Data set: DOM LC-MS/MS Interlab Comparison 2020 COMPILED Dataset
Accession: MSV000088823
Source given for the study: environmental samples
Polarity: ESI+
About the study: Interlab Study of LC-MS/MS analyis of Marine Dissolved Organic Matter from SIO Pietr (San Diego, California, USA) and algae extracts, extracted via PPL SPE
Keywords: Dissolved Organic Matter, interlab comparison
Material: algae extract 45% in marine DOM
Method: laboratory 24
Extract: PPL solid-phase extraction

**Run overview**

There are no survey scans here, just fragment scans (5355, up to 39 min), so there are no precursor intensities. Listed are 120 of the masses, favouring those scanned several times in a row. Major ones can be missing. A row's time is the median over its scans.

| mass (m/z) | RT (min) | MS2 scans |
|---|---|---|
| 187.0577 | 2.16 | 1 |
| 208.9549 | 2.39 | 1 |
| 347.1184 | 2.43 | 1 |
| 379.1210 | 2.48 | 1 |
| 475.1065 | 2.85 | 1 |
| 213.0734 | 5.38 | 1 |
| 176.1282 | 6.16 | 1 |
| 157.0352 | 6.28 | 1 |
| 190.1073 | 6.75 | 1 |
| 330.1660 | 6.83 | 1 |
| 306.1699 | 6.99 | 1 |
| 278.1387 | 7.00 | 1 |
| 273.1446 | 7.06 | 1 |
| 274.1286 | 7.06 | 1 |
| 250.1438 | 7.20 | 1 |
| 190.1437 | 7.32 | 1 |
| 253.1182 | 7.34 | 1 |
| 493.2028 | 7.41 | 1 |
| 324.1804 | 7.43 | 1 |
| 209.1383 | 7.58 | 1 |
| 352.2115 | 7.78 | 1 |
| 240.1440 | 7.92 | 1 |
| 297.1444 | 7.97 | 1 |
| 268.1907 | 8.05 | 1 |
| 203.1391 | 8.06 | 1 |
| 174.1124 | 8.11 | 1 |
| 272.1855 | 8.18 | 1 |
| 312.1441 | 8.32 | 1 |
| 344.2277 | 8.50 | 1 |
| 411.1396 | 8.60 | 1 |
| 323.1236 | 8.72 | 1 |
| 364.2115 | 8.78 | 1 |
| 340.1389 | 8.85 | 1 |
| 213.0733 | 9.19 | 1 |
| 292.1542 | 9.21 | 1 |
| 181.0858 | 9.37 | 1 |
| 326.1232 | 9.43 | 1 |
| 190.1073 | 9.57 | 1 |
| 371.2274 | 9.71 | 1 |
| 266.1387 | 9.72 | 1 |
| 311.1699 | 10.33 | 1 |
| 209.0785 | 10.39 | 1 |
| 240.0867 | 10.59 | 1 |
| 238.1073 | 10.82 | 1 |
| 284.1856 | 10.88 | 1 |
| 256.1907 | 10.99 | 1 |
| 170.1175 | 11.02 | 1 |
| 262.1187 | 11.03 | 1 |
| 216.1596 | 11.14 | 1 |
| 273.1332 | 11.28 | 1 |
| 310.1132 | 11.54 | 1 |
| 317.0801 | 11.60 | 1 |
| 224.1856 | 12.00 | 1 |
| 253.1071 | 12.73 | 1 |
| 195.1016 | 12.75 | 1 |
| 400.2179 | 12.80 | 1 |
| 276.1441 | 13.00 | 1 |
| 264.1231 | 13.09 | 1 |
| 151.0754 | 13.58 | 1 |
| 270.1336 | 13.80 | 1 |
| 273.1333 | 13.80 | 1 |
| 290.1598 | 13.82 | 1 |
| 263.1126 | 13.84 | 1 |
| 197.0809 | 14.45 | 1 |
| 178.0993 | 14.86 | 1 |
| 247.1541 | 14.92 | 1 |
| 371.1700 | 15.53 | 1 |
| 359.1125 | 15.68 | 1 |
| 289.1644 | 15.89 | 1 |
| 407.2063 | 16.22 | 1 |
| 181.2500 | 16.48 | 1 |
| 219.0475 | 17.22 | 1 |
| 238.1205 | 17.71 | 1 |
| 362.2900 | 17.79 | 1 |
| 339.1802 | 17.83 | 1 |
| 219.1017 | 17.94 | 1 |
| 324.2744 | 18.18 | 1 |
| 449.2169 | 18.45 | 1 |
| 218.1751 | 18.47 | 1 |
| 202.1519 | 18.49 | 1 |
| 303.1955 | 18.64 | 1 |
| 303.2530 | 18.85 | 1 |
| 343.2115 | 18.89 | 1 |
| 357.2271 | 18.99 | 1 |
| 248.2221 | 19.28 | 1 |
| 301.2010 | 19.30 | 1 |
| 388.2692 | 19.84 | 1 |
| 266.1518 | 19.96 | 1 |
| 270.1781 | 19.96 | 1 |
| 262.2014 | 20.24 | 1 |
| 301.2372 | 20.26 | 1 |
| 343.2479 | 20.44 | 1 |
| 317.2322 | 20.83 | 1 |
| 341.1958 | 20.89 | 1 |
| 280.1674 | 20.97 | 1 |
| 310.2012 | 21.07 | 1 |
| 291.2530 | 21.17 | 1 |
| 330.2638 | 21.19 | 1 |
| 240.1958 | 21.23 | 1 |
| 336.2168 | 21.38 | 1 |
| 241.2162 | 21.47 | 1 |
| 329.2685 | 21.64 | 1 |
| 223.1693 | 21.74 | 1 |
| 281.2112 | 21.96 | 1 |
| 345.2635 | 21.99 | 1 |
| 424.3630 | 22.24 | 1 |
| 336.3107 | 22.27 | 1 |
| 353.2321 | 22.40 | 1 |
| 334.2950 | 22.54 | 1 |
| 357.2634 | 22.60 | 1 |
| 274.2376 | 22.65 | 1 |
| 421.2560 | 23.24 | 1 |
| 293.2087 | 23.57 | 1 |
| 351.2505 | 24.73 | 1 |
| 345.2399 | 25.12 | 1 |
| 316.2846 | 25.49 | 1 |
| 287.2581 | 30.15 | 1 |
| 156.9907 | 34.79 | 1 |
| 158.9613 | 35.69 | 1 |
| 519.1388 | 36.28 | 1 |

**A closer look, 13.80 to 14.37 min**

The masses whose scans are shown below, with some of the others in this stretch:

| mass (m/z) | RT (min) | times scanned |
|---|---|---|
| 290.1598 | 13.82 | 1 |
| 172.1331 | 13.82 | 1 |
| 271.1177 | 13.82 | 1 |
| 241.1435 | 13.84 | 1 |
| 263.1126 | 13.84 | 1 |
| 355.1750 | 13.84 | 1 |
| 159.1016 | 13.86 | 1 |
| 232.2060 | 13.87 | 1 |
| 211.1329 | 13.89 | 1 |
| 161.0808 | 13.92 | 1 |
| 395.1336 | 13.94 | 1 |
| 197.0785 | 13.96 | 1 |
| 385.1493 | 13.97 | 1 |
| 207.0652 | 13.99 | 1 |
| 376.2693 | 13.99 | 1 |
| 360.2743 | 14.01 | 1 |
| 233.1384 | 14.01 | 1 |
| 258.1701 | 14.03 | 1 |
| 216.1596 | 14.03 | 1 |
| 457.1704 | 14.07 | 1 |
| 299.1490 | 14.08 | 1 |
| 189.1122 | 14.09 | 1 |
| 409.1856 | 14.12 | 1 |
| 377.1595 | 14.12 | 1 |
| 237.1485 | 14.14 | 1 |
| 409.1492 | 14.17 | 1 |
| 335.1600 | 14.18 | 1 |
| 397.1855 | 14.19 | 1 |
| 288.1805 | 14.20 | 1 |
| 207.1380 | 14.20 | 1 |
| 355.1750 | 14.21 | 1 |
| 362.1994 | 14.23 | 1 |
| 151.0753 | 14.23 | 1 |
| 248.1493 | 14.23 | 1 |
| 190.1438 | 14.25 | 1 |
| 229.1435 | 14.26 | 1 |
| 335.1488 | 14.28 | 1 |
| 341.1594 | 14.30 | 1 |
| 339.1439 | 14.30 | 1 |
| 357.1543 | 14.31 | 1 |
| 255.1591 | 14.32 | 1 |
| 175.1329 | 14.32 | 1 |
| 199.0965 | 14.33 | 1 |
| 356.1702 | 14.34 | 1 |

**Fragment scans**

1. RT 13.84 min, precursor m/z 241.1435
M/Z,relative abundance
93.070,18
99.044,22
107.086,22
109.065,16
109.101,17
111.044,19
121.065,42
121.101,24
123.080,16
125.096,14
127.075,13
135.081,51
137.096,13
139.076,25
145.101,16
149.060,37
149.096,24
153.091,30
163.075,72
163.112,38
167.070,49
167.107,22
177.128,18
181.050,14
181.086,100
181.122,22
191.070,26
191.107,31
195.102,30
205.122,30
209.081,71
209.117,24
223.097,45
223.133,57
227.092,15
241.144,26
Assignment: Losses from the precursor: H2O to 223.133, CH4O to 209.117, 2 H2O to 205.122, C2H6O to 195.102. C13H21O4+; most likely C13H20O4 as [M+H]+. No structure assigned. Estimated probability 0.87.

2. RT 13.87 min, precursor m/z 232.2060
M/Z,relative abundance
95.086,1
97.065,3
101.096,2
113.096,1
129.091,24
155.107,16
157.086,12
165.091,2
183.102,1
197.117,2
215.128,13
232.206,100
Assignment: No confident match or formula.

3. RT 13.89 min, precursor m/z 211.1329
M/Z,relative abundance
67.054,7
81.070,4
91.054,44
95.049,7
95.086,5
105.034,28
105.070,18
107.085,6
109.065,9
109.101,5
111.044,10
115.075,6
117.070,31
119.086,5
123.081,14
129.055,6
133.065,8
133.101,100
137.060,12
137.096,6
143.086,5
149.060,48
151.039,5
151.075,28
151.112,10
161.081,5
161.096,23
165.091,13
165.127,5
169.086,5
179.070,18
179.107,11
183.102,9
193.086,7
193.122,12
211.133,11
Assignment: Ion formula C12H19O3+; adduct and structure open. Estimated probability 1.00.

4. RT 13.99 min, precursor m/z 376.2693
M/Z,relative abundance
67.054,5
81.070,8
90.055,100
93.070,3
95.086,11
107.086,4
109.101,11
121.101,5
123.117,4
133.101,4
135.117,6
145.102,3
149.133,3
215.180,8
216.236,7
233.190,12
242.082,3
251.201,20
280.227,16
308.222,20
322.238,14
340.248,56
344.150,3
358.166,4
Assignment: Ion formula C19H38NO6+; adduct and structure open. Estimated probability 1.00.

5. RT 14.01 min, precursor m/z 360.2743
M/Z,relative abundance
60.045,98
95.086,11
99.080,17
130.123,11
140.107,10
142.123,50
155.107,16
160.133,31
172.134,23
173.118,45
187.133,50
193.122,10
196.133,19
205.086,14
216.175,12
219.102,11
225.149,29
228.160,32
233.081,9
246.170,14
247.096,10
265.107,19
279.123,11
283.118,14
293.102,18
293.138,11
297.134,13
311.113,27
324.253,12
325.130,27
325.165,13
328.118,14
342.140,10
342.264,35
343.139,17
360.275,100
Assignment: C19H38NO5+; most likely C19H37NO5 as [M+H]+. No structure assigned. Estimated probability 0.84.

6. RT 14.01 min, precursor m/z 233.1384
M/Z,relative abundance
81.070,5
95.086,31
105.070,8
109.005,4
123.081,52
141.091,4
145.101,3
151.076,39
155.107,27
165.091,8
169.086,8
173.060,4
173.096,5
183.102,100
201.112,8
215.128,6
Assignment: C11H21O5+; most likely C11H20O5 as [M+H]+. No structure assigned. Estimated probability 0.97.

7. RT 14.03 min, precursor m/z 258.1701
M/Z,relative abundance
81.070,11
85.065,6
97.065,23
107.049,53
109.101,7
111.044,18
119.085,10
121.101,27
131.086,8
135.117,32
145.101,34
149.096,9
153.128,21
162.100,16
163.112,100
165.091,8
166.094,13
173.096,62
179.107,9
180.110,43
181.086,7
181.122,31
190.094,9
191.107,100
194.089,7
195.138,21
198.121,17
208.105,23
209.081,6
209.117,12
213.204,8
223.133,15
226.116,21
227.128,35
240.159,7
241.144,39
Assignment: Ion formula C13H24NO4+; adduct and structure open. Estimated probability 1.00.

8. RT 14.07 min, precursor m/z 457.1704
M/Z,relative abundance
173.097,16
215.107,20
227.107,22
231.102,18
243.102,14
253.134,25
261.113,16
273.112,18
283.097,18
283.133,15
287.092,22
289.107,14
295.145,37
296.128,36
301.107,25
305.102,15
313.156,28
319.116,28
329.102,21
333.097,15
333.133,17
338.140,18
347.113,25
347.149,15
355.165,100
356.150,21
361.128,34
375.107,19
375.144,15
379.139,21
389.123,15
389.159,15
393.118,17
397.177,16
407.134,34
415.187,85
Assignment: Likely metal adduct ion. Estimated probability 0.60.

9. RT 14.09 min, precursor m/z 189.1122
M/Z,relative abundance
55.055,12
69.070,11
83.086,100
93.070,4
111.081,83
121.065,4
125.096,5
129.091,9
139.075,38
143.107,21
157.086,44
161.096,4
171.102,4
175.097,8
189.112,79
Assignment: Ion formula C9H17O4+; adduct and structure open. Estimated probability 1.00.

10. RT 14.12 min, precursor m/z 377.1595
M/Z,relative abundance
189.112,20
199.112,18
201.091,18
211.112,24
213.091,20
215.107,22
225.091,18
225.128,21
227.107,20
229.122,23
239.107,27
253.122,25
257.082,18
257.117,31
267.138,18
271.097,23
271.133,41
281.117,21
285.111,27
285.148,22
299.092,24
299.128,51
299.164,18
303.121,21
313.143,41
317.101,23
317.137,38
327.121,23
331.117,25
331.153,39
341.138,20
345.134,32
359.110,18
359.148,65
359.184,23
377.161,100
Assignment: Ion formula C20H25O7+; adduct and structure open. Estimated probability 1.00.

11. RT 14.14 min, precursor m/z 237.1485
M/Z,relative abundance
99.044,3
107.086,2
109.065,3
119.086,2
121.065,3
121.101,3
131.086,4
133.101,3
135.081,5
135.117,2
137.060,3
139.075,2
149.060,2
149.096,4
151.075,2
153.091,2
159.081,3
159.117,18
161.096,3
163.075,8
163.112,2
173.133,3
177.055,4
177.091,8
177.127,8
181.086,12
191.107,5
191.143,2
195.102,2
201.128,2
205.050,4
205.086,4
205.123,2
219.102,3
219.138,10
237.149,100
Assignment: Ion formula C14H21O3+; adduct and structure open. Estimated probability 1.00.

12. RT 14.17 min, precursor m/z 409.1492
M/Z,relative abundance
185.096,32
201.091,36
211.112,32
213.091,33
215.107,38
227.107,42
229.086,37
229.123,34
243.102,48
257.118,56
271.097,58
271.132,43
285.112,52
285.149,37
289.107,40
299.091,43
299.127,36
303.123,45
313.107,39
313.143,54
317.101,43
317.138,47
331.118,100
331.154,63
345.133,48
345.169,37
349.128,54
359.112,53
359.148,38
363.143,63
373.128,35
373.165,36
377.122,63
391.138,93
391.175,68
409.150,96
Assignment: Losses from the precursor: H2O to 391.138, CH2O2 to 363.143, C2H4O2 to 349.128, CH2O2 + H2O to 345.133. C20H25O9+; most likely C20H24O9 as [M+H]+. No structure assigned. Estimated probability 0.86.

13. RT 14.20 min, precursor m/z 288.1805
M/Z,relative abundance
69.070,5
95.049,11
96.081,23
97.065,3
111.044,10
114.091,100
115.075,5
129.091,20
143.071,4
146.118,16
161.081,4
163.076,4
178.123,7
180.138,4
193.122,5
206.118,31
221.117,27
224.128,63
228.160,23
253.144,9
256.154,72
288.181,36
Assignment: Ion formula C14H26NO5+; adduct and structure open. Estimated probability 1.00.

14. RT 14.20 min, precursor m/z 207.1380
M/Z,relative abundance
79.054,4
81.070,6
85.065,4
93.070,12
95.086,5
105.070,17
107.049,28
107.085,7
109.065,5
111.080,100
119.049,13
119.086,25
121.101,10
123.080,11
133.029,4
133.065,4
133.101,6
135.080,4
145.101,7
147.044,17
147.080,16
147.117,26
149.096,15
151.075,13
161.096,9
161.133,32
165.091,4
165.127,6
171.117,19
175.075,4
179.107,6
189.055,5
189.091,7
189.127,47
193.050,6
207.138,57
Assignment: Ion formula C13H19O2+; adduct and structure open. Estimated probability 1.00.

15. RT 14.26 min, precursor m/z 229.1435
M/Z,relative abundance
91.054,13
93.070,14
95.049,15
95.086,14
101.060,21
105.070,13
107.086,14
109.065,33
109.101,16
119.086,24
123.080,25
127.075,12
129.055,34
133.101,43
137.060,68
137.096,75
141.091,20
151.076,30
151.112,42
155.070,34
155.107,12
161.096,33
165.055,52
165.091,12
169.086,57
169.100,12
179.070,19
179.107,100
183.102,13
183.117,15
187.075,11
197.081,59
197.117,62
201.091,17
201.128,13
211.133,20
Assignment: C12H21O4+; most likely C12H20O4 as [M+H]+. No structure assigned. Estimated probability 0.91.

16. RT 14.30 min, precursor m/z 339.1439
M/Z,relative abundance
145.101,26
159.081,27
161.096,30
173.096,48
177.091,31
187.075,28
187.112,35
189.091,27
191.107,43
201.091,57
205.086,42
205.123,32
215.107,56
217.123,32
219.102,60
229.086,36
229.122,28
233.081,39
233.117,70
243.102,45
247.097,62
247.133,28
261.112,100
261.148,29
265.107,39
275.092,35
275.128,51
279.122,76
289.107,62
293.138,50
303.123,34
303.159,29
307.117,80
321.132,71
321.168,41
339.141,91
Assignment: Losses from the precursor: 2 H2O to 303.123, CH2O2 to 293.138, C2H4O2 to 279.122, CH2O2 + H2O to 275.128. Small ions: 145.101 C11H13+.

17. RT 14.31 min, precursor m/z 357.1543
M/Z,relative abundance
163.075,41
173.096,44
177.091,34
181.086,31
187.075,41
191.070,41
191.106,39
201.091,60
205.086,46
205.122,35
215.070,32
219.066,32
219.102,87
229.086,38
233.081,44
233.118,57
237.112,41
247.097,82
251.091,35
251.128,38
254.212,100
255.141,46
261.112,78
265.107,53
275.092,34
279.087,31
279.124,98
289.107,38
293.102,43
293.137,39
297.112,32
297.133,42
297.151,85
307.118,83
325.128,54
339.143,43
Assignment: Losses from the precursor: H2O to 339.143, CH4O to 325.128, C2H4O2 to 297.133, CH2O2 + H2O to 293.137. C17H25O8+; most likely C17H24O8 as [M+H]+. No structure assigned. Estimated probability 0.96.

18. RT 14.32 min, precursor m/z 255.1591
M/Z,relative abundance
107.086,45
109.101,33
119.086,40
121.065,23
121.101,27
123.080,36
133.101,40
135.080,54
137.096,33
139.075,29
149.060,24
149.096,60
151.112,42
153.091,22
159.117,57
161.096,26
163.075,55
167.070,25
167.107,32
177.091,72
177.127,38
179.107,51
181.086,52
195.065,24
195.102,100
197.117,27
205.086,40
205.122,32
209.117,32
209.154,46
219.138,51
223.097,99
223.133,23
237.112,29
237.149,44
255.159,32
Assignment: Losses from the precursor: H2O to 237.149, 2 H2O to 219.138, CH2O2 to 209.154, C6H10O4 to 109.101. C14H23O4+; most likely C14H22O4 as [M+H]+. No structure assigned. Estimated probability 0.85.

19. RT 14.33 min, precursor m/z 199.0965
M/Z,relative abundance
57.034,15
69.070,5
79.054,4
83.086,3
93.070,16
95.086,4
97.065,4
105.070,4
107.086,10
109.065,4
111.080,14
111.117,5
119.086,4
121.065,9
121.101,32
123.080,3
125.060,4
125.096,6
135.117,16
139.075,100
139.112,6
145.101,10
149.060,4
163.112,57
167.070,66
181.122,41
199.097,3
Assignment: Losses from the precursor: CH4O to 167.070, C2H4O2 to 139.075. C10H15O4+; most likely C10H14O4 as [M+H]+. No structure assigned. Estimated probability 0.85.

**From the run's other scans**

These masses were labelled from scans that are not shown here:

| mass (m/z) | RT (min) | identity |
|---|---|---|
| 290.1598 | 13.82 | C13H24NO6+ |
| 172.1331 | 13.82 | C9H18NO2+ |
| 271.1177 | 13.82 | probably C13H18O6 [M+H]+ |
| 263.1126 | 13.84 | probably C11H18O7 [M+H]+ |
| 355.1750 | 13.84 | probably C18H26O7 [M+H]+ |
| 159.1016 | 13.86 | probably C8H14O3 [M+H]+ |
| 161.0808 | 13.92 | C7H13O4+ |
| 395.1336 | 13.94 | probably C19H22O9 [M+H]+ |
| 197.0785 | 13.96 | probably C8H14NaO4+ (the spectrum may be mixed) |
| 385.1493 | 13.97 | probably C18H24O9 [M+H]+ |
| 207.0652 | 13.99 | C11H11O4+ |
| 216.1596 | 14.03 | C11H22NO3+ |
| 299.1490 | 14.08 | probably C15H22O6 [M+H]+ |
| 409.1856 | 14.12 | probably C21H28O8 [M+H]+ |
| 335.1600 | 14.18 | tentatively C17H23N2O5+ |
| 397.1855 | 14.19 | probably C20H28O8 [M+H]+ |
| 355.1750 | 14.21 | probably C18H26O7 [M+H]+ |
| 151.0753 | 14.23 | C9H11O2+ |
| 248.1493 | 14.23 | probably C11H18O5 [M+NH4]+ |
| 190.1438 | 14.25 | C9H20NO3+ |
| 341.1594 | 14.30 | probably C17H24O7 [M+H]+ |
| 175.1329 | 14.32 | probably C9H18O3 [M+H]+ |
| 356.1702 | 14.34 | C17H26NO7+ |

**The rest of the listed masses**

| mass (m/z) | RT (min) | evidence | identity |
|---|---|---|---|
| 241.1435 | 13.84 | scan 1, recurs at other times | probably C13H20O4 [M+H]+ (perhaps background, or a peak's tail) |
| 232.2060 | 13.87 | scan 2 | unknown |
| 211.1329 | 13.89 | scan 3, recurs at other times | C12H19O3+ (perhaps background, or a peak's tail) |
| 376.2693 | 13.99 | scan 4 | C19H38NO6+ |
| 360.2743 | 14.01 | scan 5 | probably C19H37NO5 [M+H]+ |
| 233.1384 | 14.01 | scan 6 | probably C11H20O5 [M+H]+ |
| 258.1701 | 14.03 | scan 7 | C13H24NO4+ |
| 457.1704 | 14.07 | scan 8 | probably a metal adduct ion |
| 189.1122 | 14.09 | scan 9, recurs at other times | C9H17O4+ (perhaps background, or a peak's tail) |
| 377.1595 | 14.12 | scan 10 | C20H25O7+ |
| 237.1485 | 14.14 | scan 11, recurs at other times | C14H21O3+ (perhaps background, or a peak's tail) |
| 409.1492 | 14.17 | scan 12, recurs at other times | probably C20H24O9 [M+H]+ (perhaps background, or a peak's tail) |
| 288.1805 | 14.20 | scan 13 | C14H26NO5+ |
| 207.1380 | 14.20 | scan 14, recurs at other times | C13H19O2+ (perhaps background, or a peak's tail) |
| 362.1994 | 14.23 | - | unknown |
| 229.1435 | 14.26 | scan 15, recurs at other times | probably C12H20O4 [M+H]+ (perhaps background, or a peak's tail) |
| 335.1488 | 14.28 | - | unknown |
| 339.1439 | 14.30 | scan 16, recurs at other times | unknown (perhaps background, or a peak's tail) |
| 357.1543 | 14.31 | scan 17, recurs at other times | probably C17H24O8 [M+H]+ (perhaps background, or a peak's tail) |
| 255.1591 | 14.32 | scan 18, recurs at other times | probably C14H22O4 [M+H]+ (perhaps background, or a peak's tail) |
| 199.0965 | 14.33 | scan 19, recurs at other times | probably C10H14O4 [M+H]+ (perhaps background, or a peak's tail) |